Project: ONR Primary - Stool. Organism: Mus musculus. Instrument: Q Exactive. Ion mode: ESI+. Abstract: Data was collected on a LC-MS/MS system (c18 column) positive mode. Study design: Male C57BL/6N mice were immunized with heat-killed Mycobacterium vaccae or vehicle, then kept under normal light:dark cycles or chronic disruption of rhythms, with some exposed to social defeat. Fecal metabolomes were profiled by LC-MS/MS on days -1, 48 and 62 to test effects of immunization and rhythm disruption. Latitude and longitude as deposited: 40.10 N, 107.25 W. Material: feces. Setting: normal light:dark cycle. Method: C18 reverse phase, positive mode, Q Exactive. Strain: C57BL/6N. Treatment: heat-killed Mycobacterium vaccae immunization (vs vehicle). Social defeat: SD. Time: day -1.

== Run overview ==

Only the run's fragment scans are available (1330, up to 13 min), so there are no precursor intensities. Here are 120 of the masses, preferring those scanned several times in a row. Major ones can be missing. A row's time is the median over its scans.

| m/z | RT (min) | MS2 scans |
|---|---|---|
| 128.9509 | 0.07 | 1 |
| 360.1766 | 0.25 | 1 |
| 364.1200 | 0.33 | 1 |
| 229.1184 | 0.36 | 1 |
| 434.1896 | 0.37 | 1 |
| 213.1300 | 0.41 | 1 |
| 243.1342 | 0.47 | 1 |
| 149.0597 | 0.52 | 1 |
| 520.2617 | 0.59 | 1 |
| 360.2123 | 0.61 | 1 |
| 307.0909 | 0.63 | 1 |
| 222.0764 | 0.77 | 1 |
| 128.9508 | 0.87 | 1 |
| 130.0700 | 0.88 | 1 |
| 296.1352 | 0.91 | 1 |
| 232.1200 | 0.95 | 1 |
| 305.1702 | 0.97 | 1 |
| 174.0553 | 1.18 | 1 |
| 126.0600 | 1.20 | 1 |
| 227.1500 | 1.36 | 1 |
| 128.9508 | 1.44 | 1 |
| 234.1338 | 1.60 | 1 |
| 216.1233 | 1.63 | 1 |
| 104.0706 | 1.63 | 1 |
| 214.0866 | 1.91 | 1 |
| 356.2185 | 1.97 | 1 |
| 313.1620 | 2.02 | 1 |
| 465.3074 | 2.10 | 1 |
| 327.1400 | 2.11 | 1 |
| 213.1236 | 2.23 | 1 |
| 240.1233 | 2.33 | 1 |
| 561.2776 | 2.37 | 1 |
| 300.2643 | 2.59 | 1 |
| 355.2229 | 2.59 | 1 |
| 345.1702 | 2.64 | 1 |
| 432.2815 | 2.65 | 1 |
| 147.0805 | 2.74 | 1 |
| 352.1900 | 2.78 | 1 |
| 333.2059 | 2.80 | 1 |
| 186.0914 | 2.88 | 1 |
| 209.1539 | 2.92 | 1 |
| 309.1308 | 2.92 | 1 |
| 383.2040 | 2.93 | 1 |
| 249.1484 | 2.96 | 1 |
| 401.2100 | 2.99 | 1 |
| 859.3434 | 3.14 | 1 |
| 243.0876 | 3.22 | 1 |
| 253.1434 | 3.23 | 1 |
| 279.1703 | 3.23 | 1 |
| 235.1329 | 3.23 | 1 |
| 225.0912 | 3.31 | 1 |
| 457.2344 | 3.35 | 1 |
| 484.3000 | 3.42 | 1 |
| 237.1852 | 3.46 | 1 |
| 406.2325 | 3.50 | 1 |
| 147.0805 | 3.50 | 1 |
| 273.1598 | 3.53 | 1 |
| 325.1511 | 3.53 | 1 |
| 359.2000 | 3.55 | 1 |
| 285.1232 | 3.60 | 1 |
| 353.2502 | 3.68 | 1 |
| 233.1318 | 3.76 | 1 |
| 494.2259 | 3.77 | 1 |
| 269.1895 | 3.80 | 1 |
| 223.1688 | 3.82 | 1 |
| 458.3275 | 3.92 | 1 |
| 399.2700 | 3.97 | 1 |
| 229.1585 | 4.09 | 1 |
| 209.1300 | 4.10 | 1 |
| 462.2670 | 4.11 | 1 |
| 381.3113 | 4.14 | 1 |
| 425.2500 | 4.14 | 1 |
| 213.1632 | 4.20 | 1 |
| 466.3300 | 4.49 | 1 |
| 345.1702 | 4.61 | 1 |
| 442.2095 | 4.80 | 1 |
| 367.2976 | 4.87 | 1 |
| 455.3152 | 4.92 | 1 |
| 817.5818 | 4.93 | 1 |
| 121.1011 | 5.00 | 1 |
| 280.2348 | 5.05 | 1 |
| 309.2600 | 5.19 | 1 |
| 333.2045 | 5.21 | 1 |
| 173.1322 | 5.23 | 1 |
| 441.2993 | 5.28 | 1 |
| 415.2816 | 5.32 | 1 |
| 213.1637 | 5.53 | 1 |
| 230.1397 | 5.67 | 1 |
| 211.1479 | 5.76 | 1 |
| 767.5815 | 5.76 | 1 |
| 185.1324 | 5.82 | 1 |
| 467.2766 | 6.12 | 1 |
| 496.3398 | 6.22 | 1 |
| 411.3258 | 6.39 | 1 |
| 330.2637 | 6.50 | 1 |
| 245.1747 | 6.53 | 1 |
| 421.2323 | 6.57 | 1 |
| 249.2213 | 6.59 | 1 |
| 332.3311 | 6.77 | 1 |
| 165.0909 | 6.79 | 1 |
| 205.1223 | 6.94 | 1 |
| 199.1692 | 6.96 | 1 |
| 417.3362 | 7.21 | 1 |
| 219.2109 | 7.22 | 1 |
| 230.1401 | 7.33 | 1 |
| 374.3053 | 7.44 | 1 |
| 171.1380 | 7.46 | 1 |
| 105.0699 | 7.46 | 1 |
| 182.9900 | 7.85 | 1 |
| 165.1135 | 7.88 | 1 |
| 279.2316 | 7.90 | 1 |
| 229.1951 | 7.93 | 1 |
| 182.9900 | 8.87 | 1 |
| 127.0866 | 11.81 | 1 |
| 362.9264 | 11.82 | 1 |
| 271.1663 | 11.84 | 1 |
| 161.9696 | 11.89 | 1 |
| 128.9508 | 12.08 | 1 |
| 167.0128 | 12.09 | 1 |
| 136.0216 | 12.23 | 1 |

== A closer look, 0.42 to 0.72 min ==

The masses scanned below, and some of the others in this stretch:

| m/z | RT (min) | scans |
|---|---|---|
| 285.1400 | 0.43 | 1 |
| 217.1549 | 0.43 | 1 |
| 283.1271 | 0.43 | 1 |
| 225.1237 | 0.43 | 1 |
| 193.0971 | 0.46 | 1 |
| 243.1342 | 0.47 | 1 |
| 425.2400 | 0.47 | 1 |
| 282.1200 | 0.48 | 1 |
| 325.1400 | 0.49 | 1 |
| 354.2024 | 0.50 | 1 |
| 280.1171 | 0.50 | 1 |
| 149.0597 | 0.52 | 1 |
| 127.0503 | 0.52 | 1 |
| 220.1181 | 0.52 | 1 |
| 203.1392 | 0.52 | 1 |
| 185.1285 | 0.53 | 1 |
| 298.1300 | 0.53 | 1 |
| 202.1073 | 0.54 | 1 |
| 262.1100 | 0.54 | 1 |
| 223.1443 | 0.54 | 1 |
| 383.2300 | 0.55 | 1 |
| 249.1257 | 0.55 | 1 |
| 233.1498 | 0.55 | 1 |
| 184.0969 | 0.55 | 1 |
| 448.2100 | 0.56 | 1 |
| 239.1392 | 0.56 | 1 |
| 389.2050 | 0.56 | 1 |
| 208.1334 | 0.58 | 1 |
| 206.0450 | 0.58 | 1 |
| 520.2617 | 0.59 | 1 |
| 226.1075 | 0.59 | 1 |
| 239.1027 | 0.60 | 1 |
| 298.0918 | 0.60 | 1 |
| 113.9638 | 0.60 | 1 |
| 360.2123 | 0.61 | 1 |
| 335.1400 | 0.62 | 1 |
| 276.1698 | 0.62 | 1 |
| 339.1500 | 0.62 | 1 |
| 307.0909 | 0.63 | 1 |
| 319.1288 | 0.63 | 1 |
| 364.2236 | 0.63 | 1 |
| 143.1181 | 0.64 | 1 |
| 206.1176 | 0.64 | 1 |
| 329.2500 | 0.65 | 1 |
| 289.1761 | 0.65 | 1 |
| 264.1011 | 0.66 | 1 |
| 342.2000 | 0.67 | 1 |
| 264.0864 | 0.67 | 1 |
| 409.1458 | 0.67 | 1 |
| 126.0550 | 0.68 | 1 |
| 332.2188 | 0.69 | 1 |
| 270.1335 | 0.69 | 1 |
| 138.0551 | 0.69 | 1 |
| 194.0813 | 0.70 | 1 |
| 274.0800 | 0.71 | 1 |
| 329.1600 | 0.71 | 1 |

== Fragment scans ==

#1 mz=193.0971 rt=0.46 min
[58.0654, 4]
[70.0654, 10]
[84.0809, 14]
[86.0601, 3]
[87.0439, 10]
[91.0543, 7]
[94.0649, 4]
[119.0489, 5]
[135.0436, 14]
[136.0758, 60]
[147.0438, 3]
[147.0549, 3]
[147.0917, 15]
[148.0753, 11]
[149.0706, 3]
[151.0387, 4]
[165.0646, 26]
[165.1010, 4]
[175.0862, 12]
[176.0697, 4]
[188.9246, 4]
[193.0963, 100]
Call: Ion C10H13N2O2+, likely [M+H]+ of C10H12N2O2; structure open.
Peaks:
- 58.0654: C3H8N+
- 70.0654: C4H8N+
- 84.0809: C5H10N+
- 86.0601: C4H8NO+
- 87.0439: C4H7O2+
- 91.0543: C7H7+
- 94.0649: C6H8N+
- 119.0489: C8H7O+
- 135.0436: C8H7O2+
- 136.0758: C8H10NO+
- 147.0438: C9H7O2+
- 147.0549: C8H7N2O+
- 147.0917: C9H11N2+
- 148.0753: C9H10NO+
- 149.0706: C8H9N2O+
- 175.0862: C10H11N2O+
- 193.0963: precursor
Chance of each structure for C10H12N2O2 [M+H]+:
- 2-amino-N-[(E)-2-(4-hydroxyphenyl)ethenyl]acetamide, NCC(=O)NC=Cc1ccc(O)cc1: 0.07
- 5-[(4-hydroxyphenyl)methyl]imidazolidin-4-one, O=C1NCNC1Cc1ccc(O)cc1: 0.03
- not listed: 0.90

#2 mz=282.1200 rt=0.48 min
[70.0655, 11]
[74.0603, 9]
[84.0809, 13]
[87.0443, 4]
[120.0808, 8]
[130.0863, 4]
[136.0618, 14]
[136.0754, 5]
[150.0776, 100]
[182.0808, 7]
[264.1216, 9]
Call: The ion is C11H16N5O4+.
Peaks:
- 70.0655: C4H8N+
- 74.0603: C3H8NO+
- 84.0809: C5H10N+
- 87.0443: C4H7O2+
- 120.0808: C8H10N+
- 130.0863: C6H12NO2+
- 136.0618: C5H6N5+
- 136.0754: C8H10NO+
- 150.0776: C6H8N5+
- 182.0808: C9H12NO3+

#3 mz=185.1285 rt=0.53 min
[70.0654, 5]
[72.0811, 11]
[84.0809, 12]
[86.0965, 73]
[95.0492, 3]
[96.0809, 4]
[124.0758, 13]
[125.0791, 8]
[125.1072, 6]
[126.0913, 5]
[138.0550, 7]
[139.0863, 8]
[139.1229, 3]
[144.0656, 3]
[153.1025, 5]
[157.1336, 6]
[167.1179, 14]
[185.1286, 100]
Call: The ion is C9H17N2O2+.
Peaks:
- 70.0654: C4H8N+
- 72.0811: C4H10N+
- 84.0809: C5H10N+
- 86.0965: C5H12N+
- 95.0492: C6H7O+
- 96.0809: C6H10N+
- 124.0758: C7H10NO+
- 125.1072: C7H13N2+
- 126.0913: C7H12NO+
- 139.0863: C7H11N2O+
- 139.1229: C8H15N2+
- 153.1025: C8H13N2O+
- 157.1336: C8H17N2O+
- 167.1179: C9H15N2O+
- 185.1286: precursor

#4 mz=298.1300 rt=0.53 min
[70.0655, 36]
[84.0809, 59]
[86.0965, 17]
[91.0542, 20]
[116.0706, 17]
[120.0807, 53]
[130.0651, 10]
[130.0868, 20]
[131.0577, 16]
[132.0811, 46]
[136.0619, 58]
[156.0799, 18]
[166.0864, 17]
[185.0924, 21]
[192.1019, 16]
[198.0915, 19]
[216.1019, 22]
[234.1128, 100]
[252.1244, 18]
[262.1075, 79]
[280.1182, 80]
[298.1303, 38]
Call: Ion C14H20NO6+, likely [M+H]+ of C14H19NO6; structure open.
Peaks:
- 70.0655: C4H8N+
- 84.0809: C5H10N+
- 86.0965: C5H12N+
- 91.0542: C7H7+
- 116.0706: C5H10NO2+
- 120.0807: C8H10N+
- 130.0651: C9H8N+
- 130.0868: C6H12NO2+
- 132.0811: C9H10N+
- 166.0864: C9H12NO2+
- 192.1019: C11H14NO2+
- 198.0915: C13H12NO+
- 216.1019: C13H14NO2+
- 234.1128: C13H16NO3+
- 252.1244: C13H18NO4+
- 262.1075: C14H16NO4+
- 280.1182: C14H18NO5+
- 298.1303: precursor
Chance of each structure for C14H19NO6 [M+H]+:
- O=C(O)C(Cc1ccccc1)NCC1(O)OCC(O)C1O: 0.15
- O=C(O)C(Cc1ccccc1)NCC(=O)C(O)C(O)CO: 0.13
- not listed: 0.72

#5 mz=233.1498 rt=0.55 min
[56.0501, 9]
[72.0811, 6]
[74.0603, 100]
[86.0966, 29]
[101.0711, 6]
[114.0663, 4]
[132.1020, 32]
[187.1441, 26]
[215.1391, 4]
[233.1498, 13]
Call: Ion C10H21N2O4+, likely [M+H]+ of C10H20N2O4; structure open. Likely class: Carboxylic acids and derivatives.
Peaks:
- 56.0501: C3H6N+
- 72.0811: C4H10N+
- 74.0603: C3H8NO+
- 86.0966: C5H12N+
- 101.0711: C4H9N2O+
- 132.1020: C6H14NO2+
- 187.1441: C9H19N2O2+
- 215.1391: C10H19N2O3+
- 233.1498: precursor

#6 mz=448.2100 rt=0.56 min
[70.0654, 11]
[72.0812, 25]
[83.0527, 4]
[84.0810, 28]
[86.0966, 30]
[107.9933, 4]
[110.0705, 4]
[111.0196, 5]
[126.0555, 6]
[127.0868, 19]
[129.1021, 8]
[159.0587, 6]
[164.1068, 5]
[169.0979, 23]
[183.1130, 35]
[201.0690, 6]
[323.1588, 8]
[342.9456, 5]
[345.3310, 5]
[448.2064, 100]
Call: Fragments with one fitting formula: 127.0868 C6H11N2O+, 126.0555 C6H8NO2+, 86.0966 C5H12N+, 84.0810 C5H10N+, 72.0812 C4H10N+, 70.0654 C4H8N+.

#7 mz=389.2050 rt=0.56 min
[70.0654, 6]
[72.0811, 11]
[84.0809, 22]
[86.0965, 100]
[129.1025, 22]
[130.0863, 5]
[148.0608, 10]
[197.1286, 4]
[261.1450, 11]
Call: Ion formula probably C16H29N4O7+.
Peaks:
- 70.0654: C4H8N+
- 72.0811: C4H10N+
- 84.0809: C5H10N+
- 86.0965: C5H12N+
- 129.1025: C6H13N2O+
- 130.0863: C6H12NO2+
- 148.0608: C5H10NO4+
- 197.1286: C10H17N2O2+
- 261.1450: C11H21N2O5+

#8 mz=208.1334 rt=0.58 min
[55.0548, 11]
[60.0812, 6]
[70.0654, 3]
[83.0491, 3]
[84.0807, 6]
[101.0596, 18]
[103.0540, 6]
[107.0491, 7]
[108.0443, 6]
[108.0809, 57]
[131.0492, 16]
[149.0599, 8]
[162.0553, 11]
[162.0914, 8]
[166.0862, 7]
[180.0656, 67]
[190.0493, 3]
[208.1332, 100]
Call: The ion is C12H18NO2+.
Peaks:
- 55.0548: C4H7+
- 60.0812: C3H10N+
- 70.0654: C4H8N+
- 83.0491: C5H7O+
- 84.0807: C5H10N+
- 101.0596: C5H9O2+
- 103.0540: C8H7+
- 107.0491: C7H7O+
- 108.0443: C6H6NO+
- 108.0809: C7H10N+
- 131.0492: C9H7O+
- 149.0599: C9H9O2+
- 162.0914: C10H12NO+
- 166.0862: C9H12NO2+
- 208.1332: precursor

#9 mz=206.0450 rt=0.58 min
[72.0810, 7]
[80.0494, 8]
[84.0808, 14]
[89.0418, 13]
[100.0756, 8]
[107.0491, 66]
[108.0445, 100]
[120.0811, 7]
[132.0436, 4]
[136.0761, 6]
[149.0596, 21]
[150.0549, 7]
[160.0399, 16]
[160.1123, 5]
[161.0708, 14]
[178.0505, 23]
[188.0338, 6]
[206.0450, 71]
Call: Ion C10H8NO4+, likely [M+H]+ of C10H7NO4; structure open. This scan alone may not settle the call.
Peaks:
- 107.0491: C7H7O+
- 108.0445: C6H6NO+
- 132.0436: C8H6NO+
- 150.0549: C8H8NO2+
- 160.0399: C9H6NO2+
- 178.0505: C9H8NO3+
- 188.0338: C10H6NO3+
- 206.0450: precursor
Chance of each structure for C10H7NO4 [M+H]+:
- (8-hydroxy-4-oxo-1H-quinolin-2-yl) formate, O=COc1cc(=O)c2cccc(O)c2[nH]1: 0.16
- 8-hydroxy-2-methyl-1H-quinoline-4,5,6-trione, Cc1cc(=O)c2c([nH]1)C(O)=CC(=O)C2=O: 0.07
- not listed: 0.77

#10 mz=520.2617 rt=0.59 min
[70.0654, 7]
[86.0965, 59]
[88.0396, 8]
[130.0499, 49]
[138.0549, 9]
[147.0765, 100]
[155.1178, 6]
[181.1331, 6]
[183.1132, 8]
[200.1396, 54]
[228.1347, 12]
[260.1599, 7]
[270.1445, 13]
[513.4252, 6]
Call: Candidate ion formulas, none certain: C21H38N5O10+ 0.11. Fragments with one fitting formula: 147.0765 C5H11N2O3+, 138.0549 C7H8NO2+, 130.0499 C5H8NO3+, 88.0396 C3H6NO2+, 86.0965 C5H12N+, 70.0654 C4H8N+.

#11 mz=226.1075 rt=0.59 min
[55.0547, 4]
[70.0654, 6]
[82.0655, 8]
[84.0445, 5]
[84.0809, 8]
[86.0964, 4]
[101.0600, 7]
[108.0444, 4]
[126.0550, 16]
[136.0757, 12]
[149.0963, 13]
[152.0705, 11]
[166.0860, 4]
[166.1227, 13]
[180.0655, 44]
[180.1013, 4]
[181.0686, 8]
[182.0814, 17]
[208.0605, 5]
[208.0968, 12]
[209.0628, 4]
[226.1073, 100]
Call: Ion C11H16NO4+, likely [M+H]+ of C11H15NO4; structure open. This scan alone may not settle the call.
Peaks:
- 55.0547: C4H7+
- 70.0654: C4H8N+
- 82.0655: C5H8N+
- 84.0445: C4H6NO+
- 84.0809: C5H10N+
- 86.0964: C5H12N+
- 101.0600: C5H9O2+
- 108.0444: C6H6NO+
- 126.0550: C6H8NO2+
- 136.0757: C8H10NO+
- 149.0963: C10H13O+
- 152.0705: C8H10NO2+
- 166.0860: C9H12NO2+
- 180.0655: C9H10NO3+
- 180.1013: C10H14NO2+
- 182.0814: C9H12NO3+
- 208.0968: C11H14NO3+
- 226.1073: precursor

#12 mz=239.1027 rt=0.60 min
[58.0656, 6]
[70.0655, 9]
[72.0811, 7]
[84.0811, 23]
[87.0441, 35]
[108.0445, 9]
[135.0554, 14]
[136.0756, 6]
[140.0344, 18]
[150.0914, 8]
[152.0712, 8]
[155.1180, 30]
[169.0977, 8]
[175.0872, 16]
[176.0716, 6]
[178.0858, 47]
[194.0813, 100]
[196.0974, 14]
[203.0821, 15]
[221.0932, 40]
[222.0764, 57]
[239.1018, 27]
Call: Reads as calcium adduct ion (CaC7H21NO5+).

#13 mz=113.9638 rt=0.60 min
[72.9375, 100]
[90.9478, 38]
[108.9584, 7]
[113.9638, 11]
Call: Reads as iron adduct ion (FeC2H4NO+).

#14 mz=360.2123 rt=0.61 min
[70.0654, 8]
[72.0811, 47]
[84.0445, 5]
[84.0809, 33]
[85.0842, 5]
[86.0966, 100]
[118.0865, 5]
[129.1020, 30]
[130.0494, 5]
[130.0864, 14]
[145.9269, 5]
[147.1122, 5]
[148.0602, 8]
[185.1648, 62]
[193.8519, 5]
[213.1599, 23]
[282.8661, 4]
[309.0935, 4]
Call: Ion C16H30N3O6+, likely [M+H]+ of C16H29N3O6; structure open. Likely class: Polypeptides.
Peaks:
- 70.0654: C4H8N+
- 72.0811: C4H10N+
- 84.0445: C4H6NO+
- 84.0809: C5H10N+
- 86.0966: C5H12N+
- 118.0865: C5H12NO2+
- 129.1020: C6H13N2O+
- 130.0494: C5H8NO3+
- 130.0864: C6H12NO2+
- 147.1122: C6H15N2O2+
- 148.0602: C5H10NO4+
- 185.1648: C10H21N2O+
- 213.1599: C11H21N2O2+
Chance of each structure for C16H29N3O6 [M+H]+:
- Val-Ile-Glu, CCC(C)C(NC(=O)C(N)C(C)C)C(=O)NC(CCC(=O)O)C(=O)O: 0.06
- Leu-Val-Glu, CC(C)CC(N)C(=O)NC(C(=O)NC(CCC(=O)O)C(=O)O)C(C)C: 0.04
- Ile-Val-Glu, CCC(C)C(N)C(=O)NC(C(=O)NC(CCC(=O)O)C(=O)O)C(C)C: 0.04
- not listed: 0.86

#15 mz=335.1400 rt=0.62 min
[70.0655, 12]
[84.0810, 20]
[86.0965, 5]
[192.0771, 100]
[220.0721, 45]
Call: Fragments with one fitting formula: 86.0965 C5H12N+, 84.0810 C5H10N+, 70.0655 C4H8N+.

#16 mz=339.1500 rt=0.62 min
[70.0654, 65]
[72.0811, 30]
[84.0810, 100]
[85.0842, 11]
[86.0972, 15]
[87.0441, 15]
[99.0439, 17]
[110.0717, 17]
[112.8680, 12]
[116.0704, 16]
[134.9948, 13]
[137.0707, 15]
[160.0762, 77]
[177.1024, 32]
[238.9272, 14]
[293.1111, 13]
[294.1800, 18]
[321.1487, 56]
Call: Fragments with one fitting formula: 116.0704 C5H10NO2+, 99.0439 C5H7O2+, 87.0441 C4H7O2+, 86.0972 C5H12N+, 84.0810 C5H10N+, 72.0811 C4H10N+, 70.0654 C4H8N+.

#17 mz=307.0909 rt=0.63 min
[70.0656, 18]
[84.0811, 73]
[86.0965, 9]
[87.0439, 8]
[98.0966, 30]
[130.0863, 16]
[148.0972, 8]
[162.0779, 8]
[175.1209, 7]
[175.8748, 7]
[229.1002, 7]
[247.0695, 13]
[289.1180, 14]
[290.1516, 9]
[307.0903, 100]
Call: Ion formula probably C12H16N2NaO6+. This scan alone may not settle the call.
Peaks:
- 70.0656: C4H8N+
- 84.0811: C5H10N+
- 86.0965: C5H12N+
- 87.0439: C4H7O2+
- 98.0966: C6H12N+
- 130.0863: C6H12NO2+
- 148.0972: C6H14NO3+
- 175.1209: C9H16N2Na+
- 247.0695: C10H12N2NaO4+
- 307.0903: precursor

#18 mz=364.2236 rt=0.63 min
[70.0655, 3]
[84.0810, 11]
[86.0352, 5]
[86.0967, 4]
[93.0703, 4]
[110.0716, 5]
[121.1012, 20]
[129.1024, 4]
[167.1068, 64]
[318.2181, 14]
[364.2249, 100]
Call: Ion formula probably C19H30N3O4+. This scan alone may not settle the call.
Peaks:
- 70.0655: C4H8N+
- 84.0810: C5H10N+
- 86.0967: C5H12N+
- 93.0703: C7H9+
- 110.0716: C5H8N3+
- 121.1012: C9H13+
- 129.1024: C6H13N2O+
- 167.1068: C10H15O2+
- 318.2181: C18H28N3O2+
- 364.2249: precursor

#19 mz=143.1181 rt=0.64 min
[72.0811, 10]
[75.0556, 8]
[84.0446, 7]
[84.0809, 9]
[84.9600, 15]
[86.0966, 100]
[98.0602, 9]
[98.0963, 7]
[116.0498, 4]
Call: Ion C7H15N2O+, likely [M+H]+ of C7H14N2O; structure open. Likely class: Carboxylic acids and derivatives.
Peaks:
- 72.0811: C4H10N+
- 75.0556: C2H7N2O+
- 84.0446: C4H6NO+
- 84.0809: C5H10N+
- 86.0966: C5H12N+
- 98.0602: C5H8NO+
- 98.0963: C6H12N+

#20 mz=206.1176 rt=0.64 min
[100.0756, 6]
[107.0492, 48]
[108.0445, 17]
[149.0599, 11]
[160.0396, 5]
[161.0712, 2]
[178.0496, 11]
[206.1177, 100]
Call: Ion C12H16NO2+, likely [M+H]+ of C12H15NO2; structure open.
Peaks:
- 100.0756: C5H10NO+
- 107.0492: C7H7O+
- 108.0445: C6H6NO+
- 149.0599: C9H9O2+
- 206.1177: precursor
Chance of each structure:
- N-cyclopropyl-3-(4-hydroxyphenyl)propanamide, O=C(CCc1ccc(O)cc1)NC1CC1 as [M+H]+: 0.26
- O=C(CCc1ccc(O)cc1)NCCCO as [M+H-H2O]+ (in silico): 0.03
- not listed: 0.71

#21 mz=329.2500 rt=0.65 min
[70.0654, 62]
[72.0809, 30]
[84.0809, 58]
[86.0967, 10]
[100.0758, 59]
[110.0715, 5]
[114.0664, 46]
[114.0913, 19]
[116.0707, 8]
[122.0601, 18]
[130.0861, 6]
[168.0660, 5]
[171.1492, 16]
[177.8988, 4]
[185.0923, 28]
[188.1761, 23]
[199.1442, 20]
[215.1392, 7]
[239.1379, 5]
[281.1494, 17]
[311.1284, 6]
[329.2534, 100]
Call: Fragments with one fitting formula: 122.0601 C7H8NO+, 116.0707 C5H10NO2+, 114.0913 C6H12NO+, 114.0664 C4H8N3O+, 110.0715 C5H8N3+, 100.0758 C5H10NO+, 86.0967 C5H12N+, 84.0809 C5H10N+, 72.0809 C4H10N+, 70.0654 C4H8N+.

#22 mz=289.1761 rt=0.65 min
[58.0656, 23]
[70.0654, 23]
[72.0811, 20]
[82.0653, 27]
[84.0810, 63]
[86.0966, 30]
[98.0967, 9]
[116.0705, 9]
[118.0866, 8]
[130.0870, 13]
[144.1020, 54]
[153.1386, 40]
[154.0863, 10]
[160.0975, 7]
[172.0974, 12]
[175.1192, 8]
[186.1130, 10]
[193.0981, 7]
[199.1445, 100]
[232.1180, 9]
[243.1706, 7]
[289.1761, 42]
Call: Ion formula probably C13H25N2O5+.
Peaks:
- 58.0656: C3H8N+
- 70.0654: C4H8N+
- 72.0811: C4H10N+
- 82.0653: C5H8N+
- 84.0810: C5H10N+
- 86.0966: C5H12N+
- 98.0967: C6H12N+
- 116.0705: C5H10NO2+
- 118.0866: C5H12NO2+
- 130.0870: C6H12NO2+
- 144.1020: C7H14NO2+
- 153.1386: C9H17N2+
- 154.0863: C8H12NO2+
- 160.0975: C7H14NO3+
- 172.0974: C8H14NO3+
- 186.1130: C9H16NO3+
- 193.0981: C10H13N2O2+
- 199.1445: C10H19N2O2+
- 232.1180: C10H18NO5+
- 243.1706: C12H23N2O3+
- 289.1761: precursor

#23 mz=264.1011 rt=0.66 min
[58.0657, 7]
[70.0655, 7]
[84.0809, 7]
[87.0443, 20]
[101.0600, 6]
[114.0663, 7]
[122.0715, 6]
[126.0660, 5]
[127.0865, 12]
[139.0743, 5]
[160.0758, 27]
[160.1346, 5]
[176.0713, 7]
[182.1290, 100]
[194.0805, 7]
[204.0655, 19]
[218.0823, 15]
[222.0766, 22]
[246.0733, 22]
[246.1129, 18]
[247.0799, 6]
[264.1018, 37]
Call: Fragments with one fitting formula: 127.0865 C6H11N2O+, 126.0660 C5H8N3O+, 122.0715 C6H8N3+, 114.0663 C4H8N3O+, 101.0600 C5H9O2+, 87.0443 C4H7O2+, 84.0809 C5H10N+, 70.0655 C4H8N+, 58.0657 C3H8N+.

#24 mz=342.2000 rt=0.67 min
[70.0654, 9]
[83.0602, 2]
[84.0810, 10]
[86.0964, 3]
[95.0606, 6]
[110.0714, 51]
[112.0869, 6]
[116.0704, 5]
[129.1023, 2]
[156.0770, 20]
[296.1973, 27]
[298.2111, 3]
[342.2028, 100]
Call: Ion C16H28N3O5+, likely [M+H]+ of C16H27N3O5; structure open. Likely class: Carboxylic acids and derivatives.
Peaks:
- 70.0654: C4H8N+
- 83.0602: C4H7N2+
- 84.0810: C5H10N+
- 86.0964: C5H12N+
- 95.0606: C5H7N2+
- 110.0714: C5H8N3+
- 112.0869: C5H10N3+
- 116.0704: C5H10NO2+
- 129.1023: C6H13N2O+
- 156.0770: C6H10N3O2+
- 296.1973: C15H26N3O3+
- 342.2028: precursor
Chance of each structure for C16H27N3O5 [M+H]+:
- O=C(CC(O)CCCCCCCO)NC(Cc1cnc[nH]1)C(=O)O (in silico): 0.16
- not listed: 0.84

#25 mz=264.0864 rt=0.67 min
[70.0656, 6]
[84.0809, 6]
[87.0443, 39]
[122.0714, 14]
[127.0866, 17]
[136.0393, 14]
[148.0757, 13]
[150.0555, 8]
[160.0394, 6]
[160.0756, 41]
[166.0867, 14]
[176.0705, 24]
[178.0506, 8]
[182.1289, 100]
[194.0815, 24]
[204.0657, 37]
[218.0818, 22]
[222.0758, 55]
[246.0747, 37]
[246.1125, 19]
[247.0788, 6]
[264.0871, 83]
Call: Ion formula probably C13H14NO5+. This ion alone may not settle the call.
Peaks:
- 70.0656: C4H8N+
- 84.0809: C5H10N+
- 87.0443: C4H7O2+
- 136.0393: C7H6NO2+
- 148.0757: C9H10NO+
- 150.0555: C8H8NO2+
- 160.0394: C9H6NO2+
- 160.0756: C10H10NO+
- 166.0867: C9H12NO2+
- 176.0705: C10H10NO2+
- 178.0506: C9H8NO3+
- 194.0815: C10H12NO3+
- 204.0657: C11H10NO3+
- 218.0818: C12H12NO3+
- 222.0758: C11H12NO4+
- 264.0871: precursor

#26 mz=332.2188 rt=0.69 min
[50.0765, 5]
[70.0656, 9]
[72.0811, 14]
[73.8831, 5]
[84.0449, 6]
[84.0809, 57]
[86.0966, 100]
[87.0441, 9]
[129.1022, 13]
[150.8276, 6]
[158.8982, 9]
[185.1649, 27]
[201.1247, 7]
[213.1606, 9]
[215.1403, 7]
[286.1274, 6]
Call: Ion C15H30N3O5+, likely [M+H]+ of C15H29N3O5; structure open.
Peaks:
- 70.0656: C4H8N+
- 72.0811: C4H10N+
- 84.0449: C4H6NO+
- 84.0809: C5H10N+
- 86.0966: C5H12N+
- 87.0441: C4H7O2+
- 129.1022: C6H13N2O+
- 185.1649: C10H21N2O+
- 213.1606: C11H21N2O2+
Chance of each structure for C15H29N3O5 [M+H]+:
- Leu-Val-Thr, CC(C)CC(N)C(=O)NC(C(=O)NC(C(=O)O)C(C)O)C(C)C: 0.08
- Ile-Val-Thr, CCC(C)C(N)C(=O)NC(C(=O)NC(C(=O)O)C(C)O)C(C)C: 0.03
- not listed: 0.89

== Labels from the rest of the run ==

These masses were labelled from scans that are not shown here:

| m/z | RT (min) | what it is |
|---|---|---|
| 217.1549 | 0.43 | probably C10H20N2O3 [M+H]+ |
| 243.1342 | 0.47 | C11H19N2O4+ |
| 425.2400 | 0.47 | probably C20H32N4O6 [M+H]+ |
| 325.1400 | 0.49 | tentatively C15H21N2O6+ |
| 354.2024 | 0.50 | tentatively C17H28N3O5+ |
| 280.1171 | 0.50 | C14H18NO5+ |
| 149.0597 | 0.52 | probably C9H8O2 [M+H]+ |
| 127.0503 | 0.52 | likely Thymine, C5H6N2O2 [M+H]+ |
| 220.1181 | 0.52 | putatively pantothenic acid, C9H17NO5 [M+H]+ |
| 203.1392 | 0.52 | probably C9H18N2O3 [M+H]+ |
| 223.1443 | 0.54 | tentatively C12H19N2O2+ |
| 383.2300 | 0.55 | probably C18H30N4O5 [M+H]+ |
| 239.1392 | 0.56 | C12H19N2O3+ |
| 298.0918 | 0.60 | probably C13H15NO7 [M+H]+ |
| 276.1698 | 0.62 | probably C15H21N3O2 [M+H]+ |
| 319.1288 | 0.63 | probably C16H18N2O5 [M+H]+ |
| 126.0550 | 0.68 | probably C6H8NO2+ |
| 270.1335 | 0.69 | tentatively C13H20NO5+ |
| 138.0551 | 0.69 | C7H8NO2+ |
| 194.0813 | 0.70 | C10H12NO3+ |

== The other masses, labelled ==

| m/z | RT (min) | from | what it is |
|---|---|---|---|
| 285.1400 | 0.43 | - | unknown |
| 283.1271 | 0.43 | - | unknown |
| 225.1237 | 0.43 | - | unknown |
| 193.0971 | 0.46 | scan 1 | probably C10H12N2O2 [M+H]+ |
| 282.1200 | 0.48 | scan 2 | C11H16N5O4+ |
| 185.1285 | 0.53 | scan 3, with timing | probably [M+H-H2O]+ of the molecule that gives 203.1392 (C9H18N2O3) |
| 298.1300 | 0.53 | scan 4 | probably C14H19NO6 [M+H]+ |
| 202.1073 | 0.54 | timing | probably [M+H-H2O]+ of the molecule that gives 220.1181 (putatively pantothenic acid) |
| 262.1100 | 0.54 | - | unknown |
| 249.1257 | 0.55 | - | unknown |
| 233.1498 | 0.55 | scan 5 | probably C10H20N2O4 [M+H]+ |
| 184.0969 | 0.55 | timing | probably [M+H-2H2O]+ of the molecule that gives 220.1181 (putatively pantothenic acid) |
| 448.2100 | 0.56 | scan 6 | unknown |
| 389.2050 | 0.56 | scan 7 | tentatively C16H29N4O7+ |
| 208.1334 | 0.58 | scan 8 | C12H18NO2+ |
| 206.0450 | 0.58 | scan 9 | probably C10H7NO4 [M+H]+ |
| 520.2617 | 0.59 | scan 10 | unknown |
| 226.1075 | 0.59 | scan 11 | probably C11H15NO4 [M+H]+ |
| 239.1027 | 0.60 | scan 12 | probably a calcium adduct ion |
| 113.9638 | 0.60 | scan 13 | probably an iron adduct ion |
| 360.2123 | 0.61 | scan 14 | probably C16H29N3O6 [M+H]+ |
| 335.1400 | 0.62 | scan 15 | unknown |
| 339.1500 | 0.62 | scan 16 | unknown |
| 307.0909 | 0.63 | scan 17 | tentatively C12H16N2NaO6+ |
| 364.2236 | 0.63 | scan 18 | tentatively C19H30N3O4+ |
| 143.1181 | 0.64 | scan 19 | probably C7H14N2O [M+H]+ |
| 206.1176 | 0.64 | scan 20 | probably C12H15NO2 [M+H]+ |
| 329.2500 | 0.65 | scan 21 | unknown |
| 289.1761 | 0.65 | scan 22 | tentatively C13H25N2O5+ |
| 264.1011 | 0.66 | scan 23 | unknown |
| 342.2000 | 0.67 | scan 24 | probably C16H27N3O5 [M+H]+ |
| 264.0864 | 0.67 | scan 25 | tentatively C13H14NO5+ |
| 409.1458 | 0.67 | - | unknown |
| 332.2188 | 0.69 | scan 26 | probably C15H29N3O5 [M+H]+ |
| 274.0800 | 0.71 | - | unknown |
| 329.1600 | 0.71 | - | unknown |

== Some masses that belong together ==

- At 0.52 min, 3 masses probably come from one molecule, putatively pantothenic acid (C9H17NO5): 220.1181 [M+H]+, 202.1073 [M+H-H2O]+ and 184.0969 [M+H-2H2O]+.
- At 0.52 min, 2 masses probably come from one molecule, C9H18N2O3: 203.1392 [M+H]+ and 185.1285 [M+H-H2O]+.